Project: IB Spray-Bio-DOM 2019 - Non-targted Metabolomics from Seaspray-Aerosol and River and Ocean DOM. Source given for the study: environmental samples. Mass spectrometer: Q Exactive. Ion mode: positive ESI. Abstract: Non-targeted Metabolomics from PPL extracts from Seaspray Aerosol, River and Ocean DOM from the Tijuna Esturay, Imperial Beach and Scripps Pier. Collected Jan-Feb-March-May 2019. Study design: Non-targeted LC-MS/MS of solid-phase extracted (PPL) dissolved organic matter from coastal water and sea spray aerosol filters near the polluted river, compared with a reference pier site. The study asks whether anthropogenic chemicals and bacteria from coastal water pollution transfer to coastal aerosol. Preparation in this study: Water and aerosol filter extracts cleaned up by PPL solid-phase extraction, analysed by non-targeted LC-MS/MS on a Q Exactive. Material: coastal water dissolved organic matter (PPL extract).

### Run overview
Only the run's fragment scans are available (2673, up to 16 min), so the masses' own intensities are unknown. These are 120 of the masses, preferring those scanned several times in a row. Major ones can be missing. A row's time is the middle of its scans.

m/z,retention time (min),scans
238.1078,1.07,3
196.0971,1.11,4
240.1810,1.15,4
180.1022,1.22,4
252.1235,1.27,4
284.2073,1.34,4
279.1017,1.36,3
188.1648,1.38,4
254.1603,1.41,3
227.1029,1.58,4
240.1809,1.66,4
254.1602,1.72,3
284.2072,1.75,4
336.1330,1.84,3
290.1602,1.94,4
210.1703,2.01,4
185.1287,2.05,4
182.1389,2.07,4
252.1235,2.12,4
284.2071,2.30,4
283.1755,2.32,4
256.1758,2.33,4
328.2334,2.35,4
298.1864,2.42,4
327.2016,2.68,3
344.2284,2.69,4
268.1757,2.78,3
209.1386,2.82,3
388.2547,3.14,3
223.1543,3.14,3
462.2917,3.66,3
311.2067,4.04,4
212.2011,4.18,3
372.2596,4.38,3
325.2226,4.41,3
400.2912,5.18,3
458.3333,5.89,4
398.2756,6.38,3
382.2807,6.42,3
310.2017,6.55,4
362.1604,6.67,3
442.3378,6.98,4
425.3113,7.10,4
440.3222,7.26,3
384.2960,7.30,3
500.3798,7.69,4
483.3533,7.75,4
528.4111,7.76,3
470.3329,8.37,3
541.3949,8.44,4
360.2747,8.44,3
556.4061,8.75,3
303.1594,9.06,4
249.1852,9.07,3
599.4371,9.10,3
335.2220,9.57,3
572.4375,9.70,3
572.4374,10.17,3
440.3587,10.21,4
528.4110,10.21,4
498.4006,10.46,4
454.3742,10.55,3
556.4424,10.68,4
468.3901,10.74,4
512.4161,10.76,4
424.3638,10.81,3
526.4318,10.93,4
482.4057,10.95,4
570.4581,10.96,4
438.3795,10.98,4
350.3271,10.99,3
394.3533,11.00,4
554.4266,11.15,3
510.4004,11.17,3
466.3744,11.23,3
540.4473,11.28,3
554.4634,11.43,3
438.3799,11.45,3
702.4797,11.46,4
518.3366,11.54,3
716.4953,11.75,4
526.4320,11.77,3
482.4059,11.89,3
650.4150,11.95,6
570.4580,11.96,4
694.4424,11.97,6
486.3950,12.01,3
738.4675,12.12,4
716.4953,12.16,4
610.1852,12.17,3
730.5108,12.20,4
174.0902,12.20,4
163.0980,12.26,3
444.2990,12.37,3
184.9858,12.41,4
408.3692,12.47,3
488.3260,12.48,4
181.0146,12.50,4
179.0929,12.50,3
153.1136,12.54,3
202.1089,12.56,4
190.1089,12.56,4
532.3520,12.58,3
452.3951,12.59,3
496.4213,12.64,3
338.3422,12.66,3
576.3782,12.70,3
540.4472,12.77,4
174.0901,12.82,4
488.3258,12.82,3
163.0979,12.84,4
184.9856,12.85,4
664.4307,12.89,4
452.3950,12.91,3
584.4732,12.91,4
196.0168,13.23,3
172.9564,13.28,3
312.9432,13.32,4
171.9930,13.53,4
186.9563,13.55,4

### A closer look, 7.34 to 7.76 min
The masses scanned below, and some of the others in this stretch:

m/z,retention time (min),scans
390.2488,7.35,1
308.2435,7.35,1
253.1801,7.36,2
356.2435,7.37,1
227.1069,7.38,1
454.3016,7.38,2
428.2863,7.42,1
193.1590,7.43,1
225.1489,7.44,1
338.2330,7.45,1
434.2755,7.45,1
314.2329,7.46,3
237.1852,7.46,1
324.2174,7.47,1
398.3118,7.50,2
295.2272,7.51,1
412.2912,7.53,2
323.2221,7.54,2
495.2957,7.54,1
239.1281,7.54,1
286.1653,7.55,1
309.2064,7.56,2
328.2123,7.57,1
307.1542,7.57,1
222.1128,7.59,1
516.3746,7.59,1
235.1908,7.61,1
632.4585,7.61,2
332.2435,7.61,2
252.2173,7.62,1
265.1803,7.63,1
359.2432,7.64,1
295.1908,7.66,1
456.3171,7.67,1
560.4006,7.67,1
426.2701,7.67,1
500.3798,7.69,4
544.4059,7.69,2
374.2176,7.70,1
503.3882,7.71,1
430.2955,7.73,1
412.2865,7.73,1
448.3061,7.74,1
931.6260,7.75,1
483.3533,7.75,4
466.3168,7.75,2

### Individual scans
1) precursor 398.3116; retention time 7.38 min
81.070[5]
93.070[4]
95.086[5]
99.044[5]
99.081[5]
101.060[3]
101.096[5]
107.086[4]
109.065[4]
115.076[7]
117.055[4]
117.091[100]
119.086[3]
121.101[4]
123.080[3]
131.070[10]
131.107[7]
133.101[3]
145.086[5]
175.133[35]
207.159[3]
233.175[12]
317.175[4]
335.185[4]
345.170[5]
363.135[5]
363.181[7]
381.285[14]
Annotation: Likely formula C19H40O7 ([M+NH4]+, ion C19H44NO7+). Class: Organooxygen compounds.
Chance of each structure for C19H40O7 [M+NH4]+:
- COCC(C)OCC(C)OCC(C)OCC(C)OCC(C)OCC(C)O, p=0.07
- COCCCOCCCOCCCOCCCOCCCOCCCO, p=0.07
- COC(C)COC(C)COC(C)COC(C)COC(C)COC(C)CO, p=0.04
- something else, p=0.82
Peak formulas, by exact mass:
- 81.070: C6H9+
- 95.086: C7H11+
- 99.044: C5H7O2+
- 99.081: C6H11O+
- 101.096: C6H13O+
- 115.076: C6H11O2+
- 117.055: C5H9O3+
- 117.091: C6H13O2+
- 131.070: C6H11O3+
- 131.107: C7H15O2+
- 145.086: C7H13O3+
- 175.133: C9H19O3+
- 381.285: C19H41O7+

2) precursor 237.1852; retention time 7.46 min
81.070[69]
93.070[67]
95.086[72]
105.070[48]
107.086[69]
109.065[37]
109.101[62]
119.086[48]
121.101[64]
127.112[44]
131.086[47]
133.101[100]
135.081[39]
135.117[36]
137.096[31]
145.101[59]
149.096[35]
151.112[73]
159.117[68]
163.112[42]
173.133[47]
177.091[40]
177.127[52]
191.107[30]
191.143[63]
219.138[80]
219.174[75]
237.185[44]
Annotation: Likely formula C15H24O2 ([M+H]+, ion C15H25O2+).
Peak formulas, by exact mass:
- 81.070: C6H9+
- 93.070: C7H9+
- 95.086: C7H11+
- 105.070: C8H9+
- 107.086: C8H11+
- 109.065: C7H9O+
- 109.101: C8H13+
- 119.086: C9H11+
- 121.101: C9H13+
- 127.112: C8H15O+
- 133.101: C10H13+
- 135.081: C9H11O+
- 135.117: C10H15+
- 137.096: C9H13O+
- 149.096: C10H13O+
- 151.112: C10H15O+
- 159.117: C12H15+
- 163.112: C11H15O+
- 173.133: C13H17+
- 177.127: C12H17O+
- 191.143: C13H19O+
- 219.174: C15H23O+
- 237.185: C15H25O2+ (precursor)

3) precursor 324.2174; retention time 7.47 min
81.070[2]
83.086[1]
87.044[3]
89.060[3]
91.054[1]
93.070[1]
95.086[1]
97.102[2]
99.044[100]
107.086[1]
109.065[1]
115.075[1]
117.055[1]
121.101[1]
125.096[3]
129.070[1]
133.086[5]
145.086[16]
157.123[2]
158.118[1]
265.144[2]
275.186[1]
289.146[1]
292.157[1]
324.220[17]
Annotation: The ion is C18H30NO4+.
Peak formulas, by exact mass:
- 99.044: C5H7O2+
- 145.086: C7H13O3+
- 324.220: C18H30NO4+ (precursor)

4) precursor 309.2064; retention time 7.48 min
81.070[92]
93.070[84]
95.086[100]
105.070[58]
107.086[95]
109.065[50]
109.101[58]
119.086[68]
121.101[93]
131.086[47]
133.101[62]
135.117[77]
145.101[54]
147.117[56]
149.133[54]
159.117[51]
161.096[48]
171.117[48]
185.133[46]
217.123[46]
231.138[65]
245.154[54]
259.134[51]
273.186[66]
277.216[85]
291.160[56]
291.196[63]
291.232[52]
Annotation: The ion is C18H29O4+.
Peak formulas, by exact mass:
- 81.070: C6H9+
- 93.070: C7H9+
- 95.086: C7H11+
- 105.070: C8H9+
- 107.086: C8H11+
- 109.065: C7H9O+
- 109.101: C8H13+
- 119.086: C9H11+
- 121.101: C9H13+
- 131.086: C10H11+
- 133.101: C10H13+
- 135.117: C10H15+
- 145.101: C11H13+
- 147.117: C11H15+
- 149.133: C11H17+
- 159.117: C12H15+
- 161.096: C11H13O+
- 231.138: C15H19O2+
- 245.154: C16H21O2+
- 273.186: C18H25O2+
- 291.196: C18H27O3+

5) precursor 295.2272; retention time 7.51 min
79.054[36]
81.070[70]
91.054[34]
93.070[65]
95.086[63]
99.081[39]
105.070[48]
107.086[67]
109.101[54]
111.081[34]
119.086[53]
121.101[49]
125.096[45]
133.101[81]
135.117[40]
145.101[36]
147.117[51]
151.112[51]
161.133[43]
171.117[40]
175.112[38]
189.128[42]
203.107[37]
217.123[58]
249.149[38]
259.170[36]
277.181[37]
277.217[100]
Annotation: The ion is C18H31O3+.
Peak formulas, by exact mass:
- 79.054: C6H7+
- 81.070: C6H9+
- 91.054: C7H7+
- 93.070: C7H9+
- 95.086: C7H11+
- 99.081: C6H11O+
- 105.070: C8H9+
- 107.086: C8H11+
- 109.101: C8H13+
- 111.081: C7H11O+
- 119.086: C9H11+
- 121.101: C9H13+
- 125.096: C8H13O+
- 133.101: C10H13+
- 135.117: C10H15+
- 145.101: C11H13+
- 147.117: C11H15+
- 151.112: C10H15O+
- 161.133: C12H17+
- 277.217: C18H29O2+

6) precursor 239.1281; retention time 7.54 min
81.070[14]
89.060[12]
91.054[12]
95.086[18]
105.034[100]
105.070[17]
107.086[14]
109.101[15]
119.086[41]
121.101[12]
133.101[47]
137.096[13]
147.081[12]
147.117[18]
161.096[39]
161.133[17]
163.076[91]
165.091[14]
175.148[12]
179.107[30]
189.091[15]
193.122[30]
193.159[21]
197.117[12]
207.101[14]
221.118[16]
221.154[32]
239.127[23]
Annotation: Likely formula C13H18O4 ([M+H]+, ion C13H19O4+). Class: Benzene and substituted derivatives.
Peak formulas, by exact mass:
- 81.070: C6H9+
- 89.060: C4H9O2+
- 91.054: C7H7+
- 95.086: C7H11+
- 105.034: C7H5O+
- 105.070: C8H9+
- 107.086: C8H11+
- 109.101: C8H13+
- 119.086: C9H11+
- 121.101: C9H13+
- 133.101: C10H13+
- 137.096: C9H13O+
- 147.081: C10H11O+
- 147.117: C11H15+
- 161.096: C11H13O+
- 161.133: C12H17+
- 163.076: C10H11O2+
- 165.091: C10H13O2+
- 179.107: C11H15O2+
- 189.091: C12H13O2+
- 193.122: C12H17O2+
- 197.117: C11H17O3+
- 207.101: C12H15O3+
- 221.118: C13H17O3+
- 239.127: C13H19O4+ (precursor)

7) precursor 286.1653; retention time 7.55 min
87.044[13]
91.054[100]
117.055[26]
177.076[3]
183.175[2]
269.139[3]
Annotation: The ion is C14H24NO5+.
Peak formulas, by exact mass:
- 87.044: C4H7O2+
- 91.054: C7H7+
- 117.055: C5H9O3+

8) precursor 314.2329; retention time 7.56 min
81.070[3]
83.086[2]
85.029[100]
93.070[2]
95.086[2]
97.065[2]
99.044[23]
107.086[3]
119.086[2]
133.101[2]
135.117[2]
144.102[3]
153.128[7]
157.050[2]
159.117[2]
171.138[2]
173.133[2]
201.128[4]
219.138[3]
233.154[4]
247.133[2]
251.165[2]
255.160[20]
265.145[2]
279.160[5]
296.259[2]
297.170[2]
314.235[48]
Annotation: Lipid: CAR 10:1 (C17H31NO4, [M+H]+).
Peak formulas, by exact mass:
- 85.029: C4H5O2+
- 99.044: C5H7O2+
- 153.128: C10H17O+
- 233.154: C15H21O2+
- 255.160: C14H23O4+
- 314.235: C17H32NO4+ (precursor)

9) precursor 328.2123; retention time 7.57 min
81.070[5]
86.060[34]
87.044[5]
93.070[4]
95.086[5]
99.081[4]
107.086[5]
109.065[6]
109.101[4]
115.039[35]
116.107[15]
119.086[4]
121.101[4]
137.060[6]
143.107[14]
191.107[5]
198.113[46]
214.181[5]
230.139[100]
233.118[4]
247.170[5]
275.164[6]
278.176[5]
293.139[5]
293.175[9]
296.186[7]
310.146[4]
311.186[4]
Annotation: The ion is C17H30NO5+.
Peak formulas, by exact mass:
- 81.070: C6H9+
- 86.060: C4H8NO+
- 87.044: C4H7O2+
- 93.070: C7H9+
- 95.086: C7H11+
- 99.081: C6H11O+
- 107.086: C8H11+
- 109.065: C7H9O+
- 115.039: C5H7O3+
- 116.107: C6H14NO+
- 119.086: C9H11+
- 121.101: C9H13+
- 137.060: C8H9O2+
- 143.107: C8H15O2+
- 198.113: C10H16NO3+
- 214.181: C12H24NO2+
- 230.139: C11H20NO4+
- 233.118: C14H17O3+
- 247.170: C16H23O2+
- 275.164: C17H23O3+
- 278.176: C16H24NO3+
- 293.175: C17H25O4+
- 296.186: C16H26NO4+

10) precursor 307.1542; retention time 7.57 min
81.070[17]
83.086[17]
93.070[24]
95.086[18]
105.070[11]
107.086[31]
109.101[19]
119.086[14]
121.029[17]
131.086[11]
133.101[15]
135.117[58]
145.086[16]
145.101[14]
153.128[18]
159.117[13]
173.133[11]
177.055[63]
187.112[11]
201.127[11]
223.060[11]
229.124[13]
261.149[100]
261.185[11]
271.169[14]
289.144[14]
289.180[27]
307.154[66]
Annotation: The ion is C17H23O5+.
Peak formulas, by exact mass:
- 81.070: C6H9+
- 83.086: C6H11+
- 93.070: C7H9+
- 95.086: C7H11+
- 105.070: C8H9+
- 107.086: C8H11+
- 109.101: C8H13+
- 119.086: C9H11+
- 121.029: C7H5O2+
- 131.086: C10H11+
- 133.101: C10H13+
- 135.117: C10H15+
- 145.086: C7H13O3+
- 145.101: C11H13+
- 153.128: C10H17O+
- 159.117: C12H15+
- 173.133: C13H17+
- 177.055: C10H9O3+
- 187.112: C13H15O+
- 201.127: C14H17O+
- 223.060: C11H11O5+
- 229.124: C15H17O2+
- 261.149: C16H21O3+
- 289.144: C17H21O4+
- 307.154: C17H23O5+ (precursor)

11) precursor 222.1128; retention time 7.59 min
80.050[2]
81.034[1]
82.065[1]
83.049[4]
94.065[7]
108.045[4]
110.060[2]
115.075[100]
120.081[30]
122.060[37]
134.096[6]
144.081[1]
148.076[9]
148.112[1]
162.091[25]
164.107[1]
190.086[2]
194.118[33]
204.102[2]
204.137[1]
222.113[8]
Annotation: The ion is C12H16NO3+.
Peak formulas, by exact mass:
- 83.049: C5H7O+
- 94.065: C6H8N+
- 115.075: C6H11O2+
- 120.081: C8H10N+
- 122.060: C7H8NO+
- 134.096: C9H12N+
- 148.076: C9H10NO+
- 162.091: C10H12NO+
- 194.118: C11H16NO2+
- 222.113: C12H16NO3+ (precursor)

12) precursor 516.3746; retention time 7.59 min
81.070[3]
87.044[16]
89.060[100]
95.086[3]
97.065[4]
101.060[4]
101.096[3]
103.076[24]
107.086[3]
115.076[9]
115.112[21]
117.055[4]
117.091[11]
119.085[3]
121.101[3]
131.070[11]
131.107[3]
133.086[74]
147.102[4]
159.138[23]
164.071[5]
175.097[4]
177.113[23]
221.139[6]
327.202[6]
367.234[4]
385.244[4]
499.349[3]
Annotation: Likely formula C24H50O10 ([M+NH4]+, ion C24H54NO10+). Class: Organooxygen compounds.
Peak formulas, by exact mass:
- 87.044: C4H7O2+
- 89.060: C4H9O2+
- 103.076: C5H11O2+
- 115.076: C6H11O2+
- 115.112: C7H15O+
- 117.091: C6H13O2+
- 131.070: C6H11O3+
- 133.086: C6H13O3+
- 159.138: C9H19O2+
- 164.071: C9H10NO2+
- 177.113: C8H17O4+
- 221.139: C10H21O5+
- 327.202: C14H31O8+
- 385.244: C17H37O9+

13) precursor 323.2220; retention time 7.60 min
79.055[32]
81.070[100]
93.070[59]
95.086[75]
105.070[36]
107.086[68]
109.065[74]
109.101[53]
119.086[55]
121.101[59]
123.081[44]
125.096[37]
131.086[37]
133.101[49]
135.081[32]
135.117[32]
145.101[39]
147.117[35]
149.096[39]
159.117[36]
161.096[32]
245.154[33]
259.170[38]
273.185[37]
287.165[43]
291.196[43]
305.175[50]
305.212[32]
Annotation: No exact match. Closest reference: FA 18:3;O2 ([M+H-H2O]+ 293.2111), shifted by +30.0106 (+CH2O). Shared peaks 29, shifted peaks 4. Ion formula C19H31O4+. Treat the relationship as a lead only.
Peak formulas, by exact mass:
- 79.055: C6H7+
- 81.070: C6H9+
- 93.070: C7H9+
- 95.086: C7H11+
- 105.070: C8H9+
- 107.086: C8H11+
- 109.065: C7H9O+
- 109.101: C8H13+
- 119.086: C9H11+
- 121.101: C9H13+
- 123.081: C8H11O+
- 125.096: C8H13O+
- 131.086: C10H11+
- 133.101: C10H13+
- 135.081: C9H11O+
- 135.117: C10H15+
- 145.101: C11H13+
- 147.117: C11H15+
- 149.096: C10H13O+
- 159.117: C12H15+
- 161.096: C11H13O+
- 305.212: C19H29O3+

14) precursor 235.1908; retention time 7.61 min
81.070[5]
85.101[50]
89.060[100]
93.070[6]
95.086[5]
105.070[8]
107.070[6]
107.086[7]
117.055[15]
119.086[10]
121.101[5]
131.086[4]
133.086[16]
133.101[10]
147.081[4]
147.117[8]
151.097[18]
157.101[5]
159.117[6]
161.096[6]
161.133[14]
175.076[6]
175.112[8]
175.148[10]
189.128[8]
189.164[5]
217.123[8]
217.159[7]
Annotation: Likely formula C12H26O4 ([M+H]+, ion C12H27O4+). Class: Organooxygen compounds.
Chance of each structure for C12H26O4 [M+H]+:
- 2-[2-(2-hexoxyethoxy)ethoxy]ethanol, CCCCCCOCCOCCOCCO, p=0.24
- something else, p=0.76
Peak formulas, by exact mass:
- 81.070: C6H9+
- 85.101: C6H13+
- 89.060: C4H9O2+
- 93.070: C7H9+
- 95.086: C7H11+
- 105.070: C8H9+
- 107.070: C4H11O3+
- 107.086: C8H11+
- 117.055: C5H9O3+
- 119.086: C9H11+
- 121.101: C9H13+
- 133.086: C6H13O3+
- 133.101: C10H13+
- 147.117: C11H15+
- 151.097: C6H15O4+

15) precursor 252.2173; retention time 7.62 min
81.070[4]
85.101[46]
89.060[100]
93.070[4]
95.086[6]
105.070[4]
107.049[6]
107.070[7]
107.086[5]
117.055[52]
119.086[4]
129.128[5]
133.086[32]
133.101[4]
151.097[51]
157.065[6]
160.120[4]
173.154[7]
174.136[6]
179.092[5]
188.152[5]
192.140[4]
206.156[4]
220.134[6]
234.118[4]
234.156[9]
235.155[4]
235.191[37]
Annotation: Likely formula C12H26O4 ([M+NH4]+, ion C12H30NO4+). Class: Organooxygen compounds.
Peak formulas, by exact mass:
- 85.101: C6H13+
- 89.060: C4H9O2+
- 93.070: C7H9+
- 95.086: C7H11+
- 105.070: C8H9+
- 107.070: C4H11O3+
- 107.086: C8H11+
- 117.055: C5H9O3+
- 119.086: C9H11+
- 129.128: C8H17O+
- 133.086: C6H13O3+
- 133.101: C10H13+
- 151.097: C6H15O4+
- 173.154: C10H21O2+
- 235.191: C12H27O4+

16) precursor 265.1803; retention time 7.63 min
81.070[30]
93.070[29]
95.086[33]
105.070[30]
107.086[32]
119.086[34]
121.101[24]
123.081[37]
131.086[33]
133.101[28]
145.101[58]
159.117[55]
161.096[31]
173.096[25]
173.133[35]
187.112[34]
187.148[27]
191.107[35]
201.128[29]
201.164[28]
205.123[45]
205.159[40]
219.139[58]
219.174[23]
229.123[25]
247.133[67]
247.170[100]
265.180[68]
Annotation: The ion is C16H25O3+.
Peak formulas, by exact mass:
- 81.070: C6H9+
- 93.070: C7H9+
- 95.086: C7H11+
- 105.070: C8H9+
- 107.086: C8H11+
- 119.086: C9H11+
- 121.101: C9H13+
- 123.081: C8H11O+
- 131.086: C10H11+
- 133.101: C10H13+
- 145.101: C11H13+
- 159.117: C12H15+
- 161.096: C11H13O+
- 173.133: C13H17+
- 187.112: C13H15O+
- 187.148: C14H19+
- 191.107: C12H15O2+
- 201.128: C14H17O+
- 201.164: C15H21+
- 205.123: C13H17O2+
- 205.159: C14H21O+
- 219.139: C14H19O2+
- 219.174: C15H23O+
- 247.170: C16H23O2+
- 265.180: C16H25O3+ (precursor)

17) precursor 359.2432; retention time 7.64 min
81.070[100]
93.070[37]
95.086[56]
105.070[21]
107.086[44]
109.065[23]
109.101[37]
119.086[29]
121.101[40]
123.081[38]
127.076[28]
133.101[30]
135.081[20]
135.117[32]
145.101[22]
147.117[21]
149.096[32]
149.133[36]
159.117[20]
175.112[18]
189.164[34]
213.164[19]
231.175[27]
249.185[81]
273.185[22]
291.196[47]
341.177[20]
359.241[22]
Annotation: Tentative composition C19H35O6+.
Peak formulas, by exact mass:
- 81.070: C6H9+
- 93.070: C7H9+
- 95.086: C7H11+
- 105.070: C8H9+
- 107.086: C8H11+
- 109.065: C7H9O+
- 109.101: C8H13+
- 119.086: C9H11+
- 121.101: C9H13+
- 123.081: C8H11O+
- 127.076: C7H11O2+
- 133.101: C10H13+
- 135.081: C9H11O+
- 135.117: C10H15+
- 145.101: C11H13+
- 147.117: C11H15+
- 149.096: C10H13O+
- 149.133: C11H17+
- 159.117: C12H15+
- 175.112: C12H15O+
- 189.164: C14H21+
- 213.164: C16H21+
- 231.175: C16H23O+
- 249.185: C16H25O2+
- 273.185: C18H25O2+
- 291.196: C18H27O3+
- 359.241: C19H35O6+ (precursor)

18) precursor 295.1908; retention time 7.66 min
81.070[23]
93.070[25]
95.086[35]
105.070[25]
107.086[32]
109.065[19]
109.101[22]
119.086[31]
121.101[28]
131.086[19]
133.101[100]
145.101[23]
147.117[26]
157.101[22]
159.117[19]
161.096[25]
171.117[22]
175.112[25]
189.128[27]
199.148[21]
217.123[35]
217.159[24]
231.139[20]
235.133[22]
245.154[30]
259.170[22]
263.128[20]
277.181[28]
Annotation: Likely formula C17H26O4 ([M+H]+, ion C17H27O4+).
Peak formulas, by exact mass:
- 81.070: C6H9+
- 93.070: C7H9+
- 95.086: C7H11+
- 105.070: C8H9+
- 107.086: C8H11+
- 109.065: C7H9O+
- 109.101: C8H13+
- 119.086: C9H11+
- 121.101: C9H13+
- 131.086: C10H11+
- 133.101: C10H13+
- 145.101: C11H13+
- 147.117: C11H15+
- 157.101: C12H13+
- 159.117: C12H15+
- 161.096: C11H13O+
- 175.112: C12H15O+
- 189.128: C13H17O+
- 199.148: C15H19+
- 217.123: C14H17O2+
- 217.159: C15H21O+
- 231.139: C15H19O2+
- 235.133: C14H19O3+
- 245.154: C16H21O2+
- 259.170: C17H23O2+
- 277.181: C17H25O3+

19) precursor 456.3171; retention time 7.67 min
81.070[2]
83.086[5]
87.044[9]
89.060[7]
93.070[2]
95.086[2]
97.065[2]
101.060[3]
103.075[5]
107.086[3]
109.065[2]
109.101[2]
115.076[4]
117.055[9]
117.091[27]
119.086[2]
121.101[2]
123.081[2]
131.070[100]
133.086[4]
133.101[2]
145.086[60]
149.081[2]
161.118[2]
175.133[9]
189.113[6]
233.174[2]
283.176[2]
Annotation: Likely formula C21H42O9 ([M+NH4]+, ion C21H46NO9+).
Peak formulas, by exact mass:
- 83.086: C6H11+
- 87.044: C4H7O2+
- 89.060: C4H9O2+
- 103.075: C5H11O2+
- 117.055: C5H9O3+
- 117.091: C6H13O2+
- 131.070: C6H11O3+
- 133.086: C6H13O3+
- 145.086: C7H13O3+
- 175.133: C9H19O3+
- 189.113: C9H17O4+

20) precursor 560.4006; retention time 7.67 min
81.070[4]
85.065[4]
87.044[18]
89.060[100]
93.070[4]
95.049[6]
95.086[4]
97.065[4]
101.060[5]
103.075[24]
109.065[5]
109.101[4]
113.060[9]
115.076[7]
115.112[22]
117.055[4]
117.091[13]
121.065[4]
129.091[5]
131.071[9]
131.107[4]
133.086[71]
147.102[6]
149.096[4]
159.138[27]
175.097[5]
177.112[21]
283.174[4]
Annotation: Likely formula C26H54O11 ([M+NH4]+, ion C26H58NO11+). Class: Organooxygen compounds.
Peak formulas, by exact mass:
- 87.044: C4H7O2+
- 89.060: C4H9O2+
- 95.049: C6H7O+
- 97.065: C6H9O+
- 101.060: C5H9O2+
- 103.075: C5H11O2+
- 109.065: C7H9O+
- 113.060: C6H9O2+
- 115.076: C6H11O2+
- 115.112: C7H15O+
- 117.091: C6H13O2+
- 129.091: C7H13O2+
- 131.071: C6H11O3+
- 133.086: C6H13O3+
- 147.102: C7H15O3+
- 159.138: C9H19O2+
- 175.097: C8H15O4+
- 177.112: C8H17O4+

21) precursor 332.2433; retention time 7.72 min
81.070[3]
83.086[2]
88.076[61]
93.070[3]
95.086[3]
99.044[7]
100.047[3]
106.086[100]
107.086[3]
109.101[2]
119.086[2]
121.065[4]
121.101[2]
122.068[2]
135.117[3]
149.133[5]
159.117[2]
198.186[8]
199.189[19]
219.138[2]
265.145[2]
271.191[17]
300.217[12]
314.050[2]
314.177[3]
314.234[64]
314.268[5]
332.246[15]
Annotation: Likely formula C17H33NO5 ([M+H]+, ion C17H34NO5+).
Chance of each structure for C17H33NO5 [M+H]+:
- O=C(O)CCCCCCCCCCCC(=O)OCCNCCO (in silico), p=0.16
- something else, p=0.84
Peak formulas, by exact mass:
- 88.076: C4H10NO+
- 99.044: C5H7O2+
- 106.086: C4H12NO2+
- 149.133: C11H17+
- 198.186: C12H24NO+
- 271.191: C15H27O4+
- 300.217: C16H30NO4+
- 314.234: C17H32NO4+
- 332.246: C17H34NO5+ (precursor)

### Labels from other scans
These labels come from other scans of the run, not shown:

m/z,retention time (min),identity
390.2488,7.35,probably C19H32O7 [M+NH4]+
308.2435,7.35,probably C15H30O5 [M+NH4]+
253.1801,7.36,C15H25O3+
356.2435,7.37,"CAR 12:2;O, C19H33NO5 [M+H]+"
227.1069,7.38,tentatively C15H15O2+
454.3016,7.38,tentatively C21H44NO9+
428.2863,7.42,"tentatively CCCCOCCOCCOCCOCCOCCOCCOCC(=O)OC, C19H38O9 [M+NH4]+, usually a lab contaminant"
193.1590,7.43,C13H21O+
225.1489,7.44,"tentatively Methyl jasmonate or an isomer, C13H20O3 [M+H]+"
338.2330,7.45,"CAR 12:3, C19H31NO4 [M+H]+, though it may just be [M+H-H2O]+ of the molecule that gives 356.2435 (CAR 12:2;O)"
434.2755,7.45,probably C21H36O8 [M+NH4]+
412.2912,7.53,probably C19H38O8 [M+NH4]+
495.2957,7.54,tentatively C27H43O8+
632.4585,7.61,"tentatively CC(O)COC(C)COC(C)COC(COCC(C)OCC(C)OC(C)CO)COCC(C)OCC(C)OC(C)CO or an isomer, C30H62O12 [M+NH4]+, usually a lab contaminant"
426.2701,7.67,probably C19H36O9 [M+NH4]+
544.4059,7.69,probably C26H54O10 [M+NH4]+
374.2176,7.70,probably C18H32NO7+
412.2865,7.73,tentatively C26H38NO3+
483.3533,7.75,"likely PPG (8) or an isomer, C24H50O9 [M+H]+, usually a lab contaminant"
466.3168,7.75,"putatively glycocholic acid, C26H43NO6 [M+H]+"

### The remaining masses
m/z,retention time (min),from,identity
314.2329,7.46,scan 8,"CAR 10:1, C17H31NO4 [M+H]+"
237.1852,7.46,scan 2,probably C15H24O2 [M+H]+
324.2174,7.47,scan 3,C18H30NO4+
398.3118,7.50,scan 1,"probably C19H40O7 [M+NH4]+, in a PEG-type series, so probably a contaminant"
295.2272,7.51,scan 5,C18H31O3+
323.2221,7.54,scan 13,C19H31O4+
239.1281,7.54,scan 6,probably C13H18O4 [M+H]+
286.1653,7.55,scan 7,C14H24NO5+
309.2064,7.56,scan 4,C18H29O4+
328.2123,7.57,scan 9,C17H30NO5+
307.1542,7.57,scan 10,C17H23O5+
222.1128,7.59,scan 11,C12H16NO3+
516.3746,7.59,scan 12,"probably C24H50O10 [M+NH4]+, in a PEG-type series, so probably a contaminant"
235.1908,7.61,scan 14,probably C12H26O4 [M+H]+
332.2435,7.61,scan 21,probably C17H33NO5 [M+H]+
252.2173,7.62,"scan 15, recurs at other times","probably C12H26O4 [M+NH4]+ (perhaps background, or a peak's tail)"
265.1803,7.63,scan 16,C16H25O3+
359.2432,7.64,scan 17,tentatively C19H35O6+
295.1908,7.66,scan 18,probably C17H26O4 [M+H]+
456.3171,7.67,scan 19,probably C21H42O9 [M+NH4]+
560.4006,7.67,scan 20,"probably C26H54O11 [M+NH4]+, in a PEG-type series, so probably a contaminant"
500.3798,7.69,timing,"probably [M+NH4]+ of the molecule that gives 483.3533 (likely PPG (8) or an isomer), usually a lab contaminant"
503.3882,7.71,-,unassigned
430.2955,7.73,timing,probably [M+H-2H2O]+ of the molecule that gives 466.3168 (putatively glycocholic acid)
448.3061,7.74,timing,probably [M+H-H2O]+ of the molecule that gives 466.3168 (putatively glycocholic acid)
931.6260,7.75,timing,probably [2M+H]+ of the molecule that gives 466.3168 (putatively glycocholic acid)

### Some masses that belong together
- At 7.75 min, 2 masses probably come from one molecule, likely PPG (8) or an isomer (C24H50O9), usually a lab contaminant: 483.3533 [M+H]+ and 500.3798 [M+NH4]+.
- At 7.75 min, 4 masses probably come from one molecule, putatively glycocholic acid (C26H43NO6): 466.3168 [M+H]+, 448.3061 [M+H-H2O]+, 430.2955 [M+H-2H2O]+ and 931.6260 [2M+H]+.